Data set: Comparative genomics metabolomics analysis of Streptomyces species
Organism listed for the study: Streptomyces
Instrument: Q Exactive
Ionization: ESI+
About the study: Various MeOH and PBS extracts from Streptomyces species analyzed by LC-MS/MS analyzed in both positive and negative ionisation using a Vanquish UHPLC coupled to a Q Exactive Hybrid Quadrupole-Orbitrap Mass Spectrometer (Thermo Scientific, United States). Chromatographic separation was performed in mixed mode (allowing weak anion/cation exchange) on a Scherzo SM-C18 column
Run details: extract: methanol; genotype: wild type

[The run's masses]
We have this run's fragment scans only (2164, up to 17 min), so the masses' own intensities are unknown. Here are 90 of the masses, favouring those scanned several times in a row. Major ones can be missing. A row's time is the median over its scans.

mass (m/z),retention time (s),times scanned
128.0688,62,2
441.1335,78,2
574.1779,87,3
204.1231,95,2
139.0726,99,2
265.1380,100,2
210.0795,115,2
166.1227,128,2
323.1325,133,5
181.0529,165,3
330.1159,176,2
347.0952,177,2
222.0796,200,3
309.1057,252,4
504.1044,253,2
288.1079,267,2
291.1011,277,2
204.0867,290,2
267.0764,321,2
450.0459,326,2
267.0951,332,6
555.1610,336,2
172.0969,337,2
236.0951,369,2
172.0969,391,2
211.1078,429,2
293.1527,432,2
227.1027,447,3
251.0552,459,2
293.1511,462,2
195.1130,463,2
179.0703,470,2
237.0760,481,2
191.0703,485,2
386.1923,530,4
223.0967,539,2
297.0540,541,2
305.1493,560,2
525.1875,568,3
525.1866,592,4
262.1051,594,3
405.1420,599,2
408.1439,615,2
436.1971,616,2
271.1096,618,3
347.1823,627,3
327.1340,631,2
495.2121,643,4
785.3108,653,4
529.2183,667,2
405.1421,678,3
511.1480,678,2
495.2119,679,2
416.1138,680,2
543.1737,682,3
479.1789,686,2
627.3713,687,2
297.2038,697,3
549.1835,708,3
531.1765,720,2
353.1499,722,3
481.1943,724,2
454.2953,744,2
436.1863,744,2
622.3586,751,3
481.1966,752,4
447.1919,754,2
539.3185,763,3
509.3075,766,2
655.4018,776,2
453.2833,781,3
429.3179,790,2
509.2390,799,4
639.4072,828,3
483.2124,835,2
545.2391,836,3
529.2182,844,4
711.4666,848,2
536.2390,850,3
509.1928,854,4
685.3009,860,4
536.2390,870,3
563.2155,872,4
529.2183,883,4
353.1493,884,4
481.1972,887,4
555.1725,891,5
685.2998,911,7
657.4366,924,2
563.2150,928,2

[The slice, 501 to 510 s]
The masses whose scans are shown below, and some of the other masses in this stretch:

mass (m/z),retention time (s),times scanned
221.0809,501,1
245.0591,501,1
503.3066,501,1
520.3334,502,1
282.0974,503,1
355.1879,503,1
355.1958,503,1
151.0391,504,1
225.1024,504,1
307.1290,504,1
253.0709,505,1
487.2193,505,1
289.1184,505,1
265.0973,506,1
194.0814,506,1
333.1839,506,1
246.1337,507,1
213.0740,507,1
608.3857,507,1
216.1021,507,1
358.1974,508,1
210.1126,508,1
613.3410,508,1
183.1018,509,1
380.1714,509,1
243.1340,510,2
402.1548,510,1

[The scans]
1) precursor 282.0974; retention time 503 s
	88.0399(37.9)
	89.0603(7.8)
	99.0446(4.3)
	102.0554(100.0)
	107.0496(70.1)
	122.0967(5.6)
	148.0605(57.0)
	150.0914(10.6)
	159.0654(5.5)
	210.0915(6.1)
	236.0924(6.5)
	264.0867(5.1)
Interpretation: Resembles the [M+H]+ spectrum of N-Phenylacetylglutamic acid (O=C(O)CCC(NC(=O)Cc1ccccc1)C(=O)O, m/z 266.1023); the precursor differs by +O. So [M+H]+ of C13H15NO6. Likely change: an extra oxygen (hydroxylated or oxidized form). The scaffold is a hypothesis.

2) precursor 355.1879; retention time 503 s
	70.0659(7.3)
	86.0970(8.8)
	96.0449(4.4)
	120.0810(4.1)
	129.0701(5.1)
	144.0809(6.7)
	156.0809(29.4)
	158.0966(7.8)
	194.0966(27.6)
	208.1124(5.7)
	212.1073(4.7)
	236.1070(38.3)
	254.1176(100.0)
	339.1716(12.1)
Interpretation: Tentative composition C20H28NaO4+. The call may need more than this one scan. Much of the strong signal is not assigned to this ion.

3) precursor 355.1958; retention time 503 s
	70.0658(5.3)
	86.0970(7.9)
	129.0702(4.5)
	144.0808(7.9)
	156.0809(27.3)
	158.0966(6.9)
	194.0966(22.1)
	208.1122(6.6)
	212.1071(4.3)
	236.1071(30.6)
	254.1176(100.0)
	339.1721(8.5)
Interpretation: Small ions: 158.0966 C11H12N+, 156.0809 C11H10N+, 144.0808 C10H10N+, 86.0970 C5H12N+. No formula scored well. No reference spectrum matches.

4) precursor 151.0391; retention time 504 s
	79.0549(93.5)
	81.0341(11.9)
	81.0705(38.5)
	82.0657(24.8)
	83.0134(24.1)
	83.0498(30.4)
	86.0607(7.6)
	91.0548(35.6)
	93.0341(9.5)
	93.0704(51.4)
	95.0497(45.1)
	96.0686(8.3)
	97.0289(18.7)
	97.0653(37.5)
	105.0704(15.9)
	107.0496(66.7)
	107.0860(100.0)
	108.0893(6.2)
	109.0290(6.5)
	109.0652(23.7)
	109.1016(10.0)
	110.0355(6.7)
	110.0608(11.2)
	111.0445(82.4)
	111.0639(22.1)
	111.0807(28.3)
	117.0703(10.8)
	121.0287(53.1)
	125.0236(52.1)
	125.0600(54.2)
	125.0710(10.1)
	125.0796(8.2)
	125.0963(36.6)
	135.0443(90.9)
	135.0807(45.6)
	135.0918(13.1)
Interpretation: Precursor loses CH2O to 121.0287, CO2 to 107.0496. The ion is C8H7O3+.

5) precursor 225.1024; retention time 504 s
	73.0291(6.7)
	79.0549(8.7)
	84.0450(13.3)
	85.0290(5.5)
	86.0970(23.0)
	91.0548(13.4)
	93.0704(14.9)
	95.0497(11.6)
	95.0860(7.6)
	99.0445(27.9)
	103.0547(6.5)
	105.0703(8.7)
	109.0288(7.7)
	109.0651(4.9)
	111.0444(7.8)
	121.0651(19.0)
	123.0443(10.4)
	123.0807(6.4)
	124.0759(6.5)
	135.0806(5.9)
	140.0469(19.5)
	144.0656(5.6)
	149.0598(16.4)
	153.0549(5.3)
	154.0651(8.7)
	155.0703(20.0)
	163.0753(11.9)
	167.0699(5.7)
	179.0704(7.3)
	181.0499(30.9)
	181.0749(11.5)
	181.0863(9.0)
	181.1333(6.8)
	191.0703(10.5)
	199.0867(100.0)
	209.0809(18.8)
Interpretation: Small ions: 121.0651 C8H9O+, 105.0703 C8H9+, 91.0548 C7H7+, 86.0970 C5H12N+, 84.0450 C4H6NO+. No formula scored well. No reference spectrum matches.

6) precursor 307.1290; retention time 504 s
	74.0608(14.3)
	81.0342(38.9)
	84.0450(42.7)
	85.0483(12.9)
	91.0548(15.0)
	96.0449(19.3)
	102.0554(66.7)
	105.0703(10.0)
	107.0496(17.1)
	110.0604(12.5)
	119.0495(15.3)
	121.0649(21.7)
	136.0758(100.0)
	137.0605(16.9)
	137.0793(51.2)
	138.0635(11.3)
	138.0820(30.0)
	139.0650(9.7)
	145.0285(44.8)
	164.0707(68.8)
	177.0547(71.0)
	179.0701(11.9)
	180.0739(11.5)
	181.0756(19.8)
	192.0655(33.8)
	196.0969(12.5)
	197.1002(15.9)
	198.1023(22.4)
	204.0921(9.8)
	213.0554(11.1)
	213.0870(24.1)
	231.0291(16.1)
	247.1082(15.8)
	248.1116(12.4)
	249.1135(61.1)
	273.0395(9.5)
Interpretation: Precursor loses C2H4O2 to 247.1082. Tentative composition C15H19N2O5+. Confidence 0.58.

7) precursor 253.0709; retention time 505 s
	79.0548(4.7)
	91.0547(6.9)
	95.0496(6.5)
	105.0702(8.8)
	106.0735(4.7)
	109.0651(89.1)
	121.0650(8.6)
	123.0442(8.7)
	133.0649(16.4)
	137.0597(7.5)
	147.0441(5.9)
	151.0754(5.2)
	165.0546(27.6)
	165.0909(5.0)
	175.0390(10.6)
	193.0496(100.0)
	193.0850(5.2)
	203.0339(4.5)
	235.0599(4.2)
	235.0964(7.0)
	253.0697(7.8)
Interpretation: Likely formula C12H12O6 ([M+H]+, ion C12H13O6+). Confidence 0.85.

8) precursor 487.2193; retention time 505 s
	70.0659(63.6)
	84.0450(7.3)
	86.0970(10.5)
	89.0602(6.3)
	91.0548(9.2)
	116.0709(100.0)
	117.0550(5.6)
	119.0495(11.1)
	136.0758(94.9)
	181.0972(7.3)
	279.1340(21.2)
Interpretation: Likely formula C24H30N4O7 ([M+H]+, ion C24H31N4O7+). Confidence 0.82.

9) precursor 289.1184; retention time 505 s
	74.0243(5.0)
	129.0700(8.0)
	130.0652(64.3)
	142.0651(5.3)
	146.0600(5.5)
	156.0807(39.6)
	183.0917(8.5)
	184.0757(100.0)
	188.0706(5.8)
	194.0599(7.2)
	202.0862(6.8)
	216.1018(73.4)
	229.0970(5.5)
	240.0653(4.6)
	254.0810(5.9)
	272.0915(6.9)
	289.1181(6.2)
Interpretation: The ion is best explained as C15H17N2O4+.

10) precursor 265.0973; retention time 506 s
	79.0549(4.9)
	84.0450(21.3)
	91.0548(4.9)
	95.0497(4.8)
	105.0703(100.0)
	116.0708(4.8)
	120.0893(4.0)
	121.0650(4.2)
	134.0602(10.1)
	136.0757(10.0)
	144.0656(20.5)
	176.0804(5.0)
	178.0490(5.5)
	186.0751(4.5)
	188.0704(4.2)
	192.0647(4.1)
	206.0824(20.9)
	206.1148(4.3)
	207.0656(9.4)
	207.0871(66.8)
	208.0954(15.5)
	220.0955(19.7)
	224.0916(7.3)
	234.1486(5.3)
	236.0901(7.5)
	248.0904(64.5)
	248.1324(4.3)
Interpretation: The ion is C16H13N2O2+. This scan alone may not settle the call. Much of the strong signal is not assigned to this ion.

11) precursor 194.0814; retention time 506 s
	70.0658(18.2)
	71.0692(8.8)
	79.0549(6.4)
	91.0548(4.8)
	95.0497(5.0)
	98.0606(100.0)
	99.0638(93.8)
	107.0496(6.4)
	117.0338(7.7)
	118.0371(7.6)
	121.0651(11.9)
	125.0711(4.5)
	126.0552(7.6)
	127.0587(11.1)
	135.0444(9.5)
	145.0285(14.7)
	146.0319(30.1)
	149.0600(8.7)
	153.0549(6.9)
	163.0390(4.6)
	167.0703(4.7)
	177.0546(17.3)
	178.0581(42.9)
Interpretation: Precursor loses NH3 to 177.0546. Tentative composition C10H12NO3+. This scan alone may not settle the call. Much of the strong signal is not assigned to this ion.

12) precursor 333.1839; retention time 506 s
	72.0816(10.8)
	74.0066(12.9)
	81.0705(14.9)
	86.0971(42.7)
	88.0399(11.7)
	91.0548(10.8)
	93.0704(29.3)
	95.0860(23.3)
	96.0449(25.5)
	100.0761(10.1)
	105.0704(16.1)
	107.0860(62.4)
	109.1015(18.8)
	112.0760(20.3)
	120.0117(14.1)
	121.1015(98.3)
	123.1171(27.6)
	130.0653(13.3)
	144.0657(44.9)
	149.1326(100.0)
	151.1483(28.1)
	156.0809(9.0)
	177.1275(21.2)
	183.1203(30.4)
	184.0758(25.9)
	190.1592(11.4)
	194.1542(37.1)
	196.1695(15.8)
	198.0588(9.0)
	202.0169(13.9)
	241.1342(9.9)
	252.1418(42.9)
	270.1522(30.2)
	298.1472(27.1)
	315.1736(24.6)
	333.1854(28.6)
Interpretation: Likely formula C15H28N2O4S ([M+H]+, ion C15H29N2O4S+). Confidence 0.93.

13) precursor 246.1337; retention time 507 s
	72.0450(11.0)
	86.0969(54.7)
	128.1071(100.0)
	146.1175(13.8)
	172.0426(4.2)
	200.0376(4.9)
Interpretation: Likely formula C11H19NO5 ([M+H]+, ion C11H20NO5+). Confidence 0.99.
Possible structures for C11H19NO5 [M+H]+ (probability): CC(=O)NCCCCCOC(=O)CCC(=O)O (in silico) 0.18; none of these 0.82

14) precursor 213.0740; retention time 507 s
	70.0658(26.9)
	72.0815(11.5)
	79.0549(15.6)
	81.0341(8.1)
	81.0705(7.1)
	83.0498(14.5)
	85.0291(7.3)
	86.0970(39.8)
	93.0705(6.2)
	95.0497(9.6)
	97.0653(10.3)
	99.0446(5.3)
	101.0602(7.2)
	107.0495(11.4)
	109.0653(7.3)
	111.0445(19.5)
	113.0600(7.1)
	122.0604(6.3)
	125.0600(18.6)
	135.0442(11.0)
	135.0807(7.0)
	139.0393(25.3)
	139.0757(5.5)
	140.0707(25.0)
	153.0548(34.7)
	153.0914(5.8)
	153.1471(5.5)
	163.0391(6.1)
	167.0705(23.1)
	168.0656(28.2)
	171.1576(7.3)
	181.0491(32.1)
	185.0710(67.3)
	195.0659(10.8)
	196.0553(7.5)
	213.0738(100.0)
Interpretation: Precursor loses CH4O to 181.0491. Small ions: 168.0656 C8H10NO3+, 153.0548 C8H9O3+, 140.0707 C7H10NO2+, 139.0393 C7H7O3+, 83.0498 C5H7O+. No formula scored well. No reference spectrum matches.

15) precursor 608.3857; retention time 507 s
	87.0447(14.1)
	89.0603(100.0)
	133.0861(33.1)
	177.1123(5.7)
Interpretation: Level 3: C26H54O14 | [M+NH4]+ | HO-PEG13-OH or isomer | OCCOCCOCCOCCOCCOCCOCCOCCOCCOCCOCCOCCOCCO

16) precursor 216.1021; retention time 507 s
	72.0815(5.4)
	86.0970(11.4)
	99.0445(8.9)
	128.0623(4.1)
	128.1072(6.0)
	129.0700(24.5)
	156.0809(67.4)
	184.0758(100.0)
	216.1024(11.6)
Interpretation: Formula only (level 4): ion C13H14NO2+; adduct uncertain.

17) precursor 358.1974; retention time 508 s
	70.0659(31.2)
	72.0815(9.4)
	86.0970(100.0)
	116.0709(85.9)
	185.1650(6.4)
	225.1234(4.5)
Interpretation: Likely formula C16H27N3O6 ([M+H]+, ion C16H28N3O6+). Confidence 0.97. Class: Carboxylic acids and derivatives.
Possible structures for C16H27N3O6 [M+H]+ (probability): CCC(C)C(NC(=O)C(CO)NC(C)=O)C(=O)N1CCCC1C(=O)O (in silico) 0.12; none of these 0.88

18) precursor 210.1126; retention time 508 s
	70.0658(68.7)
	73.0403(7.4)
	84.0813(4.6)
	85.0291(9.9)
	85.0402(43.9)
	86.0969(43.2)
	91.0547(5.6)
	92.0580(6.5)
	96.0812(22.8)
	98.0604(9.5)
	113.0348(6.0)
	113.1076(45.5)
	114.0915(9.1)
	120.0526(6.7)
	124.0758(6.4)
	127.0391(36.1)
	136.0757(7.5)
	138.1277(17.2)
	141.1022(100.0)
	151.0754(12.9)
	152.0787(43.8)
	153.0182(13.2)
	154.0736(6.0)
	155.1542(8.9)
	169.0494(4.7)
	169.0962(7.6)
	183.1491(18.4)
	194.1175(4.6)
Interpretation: Tentative composition C11H16NO3+. Much of the strong signal is not assigned to this ion.

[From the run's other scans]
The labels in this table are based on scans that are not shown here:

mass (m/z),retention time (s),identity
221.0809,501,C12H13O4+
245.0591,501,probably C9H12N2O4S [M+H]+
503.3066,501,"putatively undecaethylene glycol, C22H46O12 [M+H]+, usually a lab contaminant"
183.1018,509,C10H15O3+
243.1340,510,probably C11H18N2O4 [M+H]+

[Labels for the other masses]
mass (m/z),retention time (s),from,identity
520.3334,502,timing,"probably [M+NH4]+ of the molecule that gives 503.3066 (putatively undecaethylene glycol), usually a lab contaminant"
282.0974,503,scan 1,probably C13H15NO6 [M+H]+
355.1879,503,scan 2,tentatively C20H28NaO4+ (the spectrum may be mixed)
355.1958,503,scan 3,no label
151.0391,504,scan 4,probably C8H7O3+
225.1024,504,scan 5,no label
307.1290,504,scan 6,tentatively C15H19N2O5+
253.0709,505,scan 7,probably C12H12O6 [M+H]+
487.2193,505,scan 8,probably C24H30N4O7 [M+H]+
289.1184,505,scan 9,C15H17N2O4+
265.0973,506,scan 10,probably C16H13N2O2+ (the spectrum may be mixed)
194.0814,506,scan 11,tentatively C10H12NO3+ (the spectrum may be mixed)
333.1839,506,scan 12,probably C15H28N2O4S [M+H]+
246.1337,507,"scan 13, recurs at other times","probably C11H19NO5 [M+H]+ (perhaps background, or a peak's tail)"
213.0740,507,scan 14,no label
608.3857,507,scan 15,"tentatively HO-PEG13-OH or an isomer, C26H54O14 [M+NH4]+, usually a lab contaminant"
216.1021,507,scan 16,C13H14NO2+
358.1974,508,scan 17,probably C16H27N3O6 [M+H]+
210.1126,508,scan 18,tentatively C11H16NO3+ (the spectrum may be mixed)
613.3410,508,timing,"probably [M+Na]+ of the molecule that gives 608.3857 (tentatively HO-PEG13-OH or an isomer), usually a lab contaminant"
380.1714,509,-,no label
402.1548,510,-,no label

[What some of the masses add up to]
- At 501 s, 2 masses probably come from one molecule, putatively undecaethylene glycol (C22H46O12), usually a lab contaminant: 503.3066 [M+H]+ and 520.3334 [M+NH4]+.
- At 507 s, 2 masses probably come from one molecule, tentatively HO-PEG13-OH or an isomer (C26H54O14), usually a lab contaminant: 608.3857 [M+NH4]+ and 613.3410 [M+Na]+.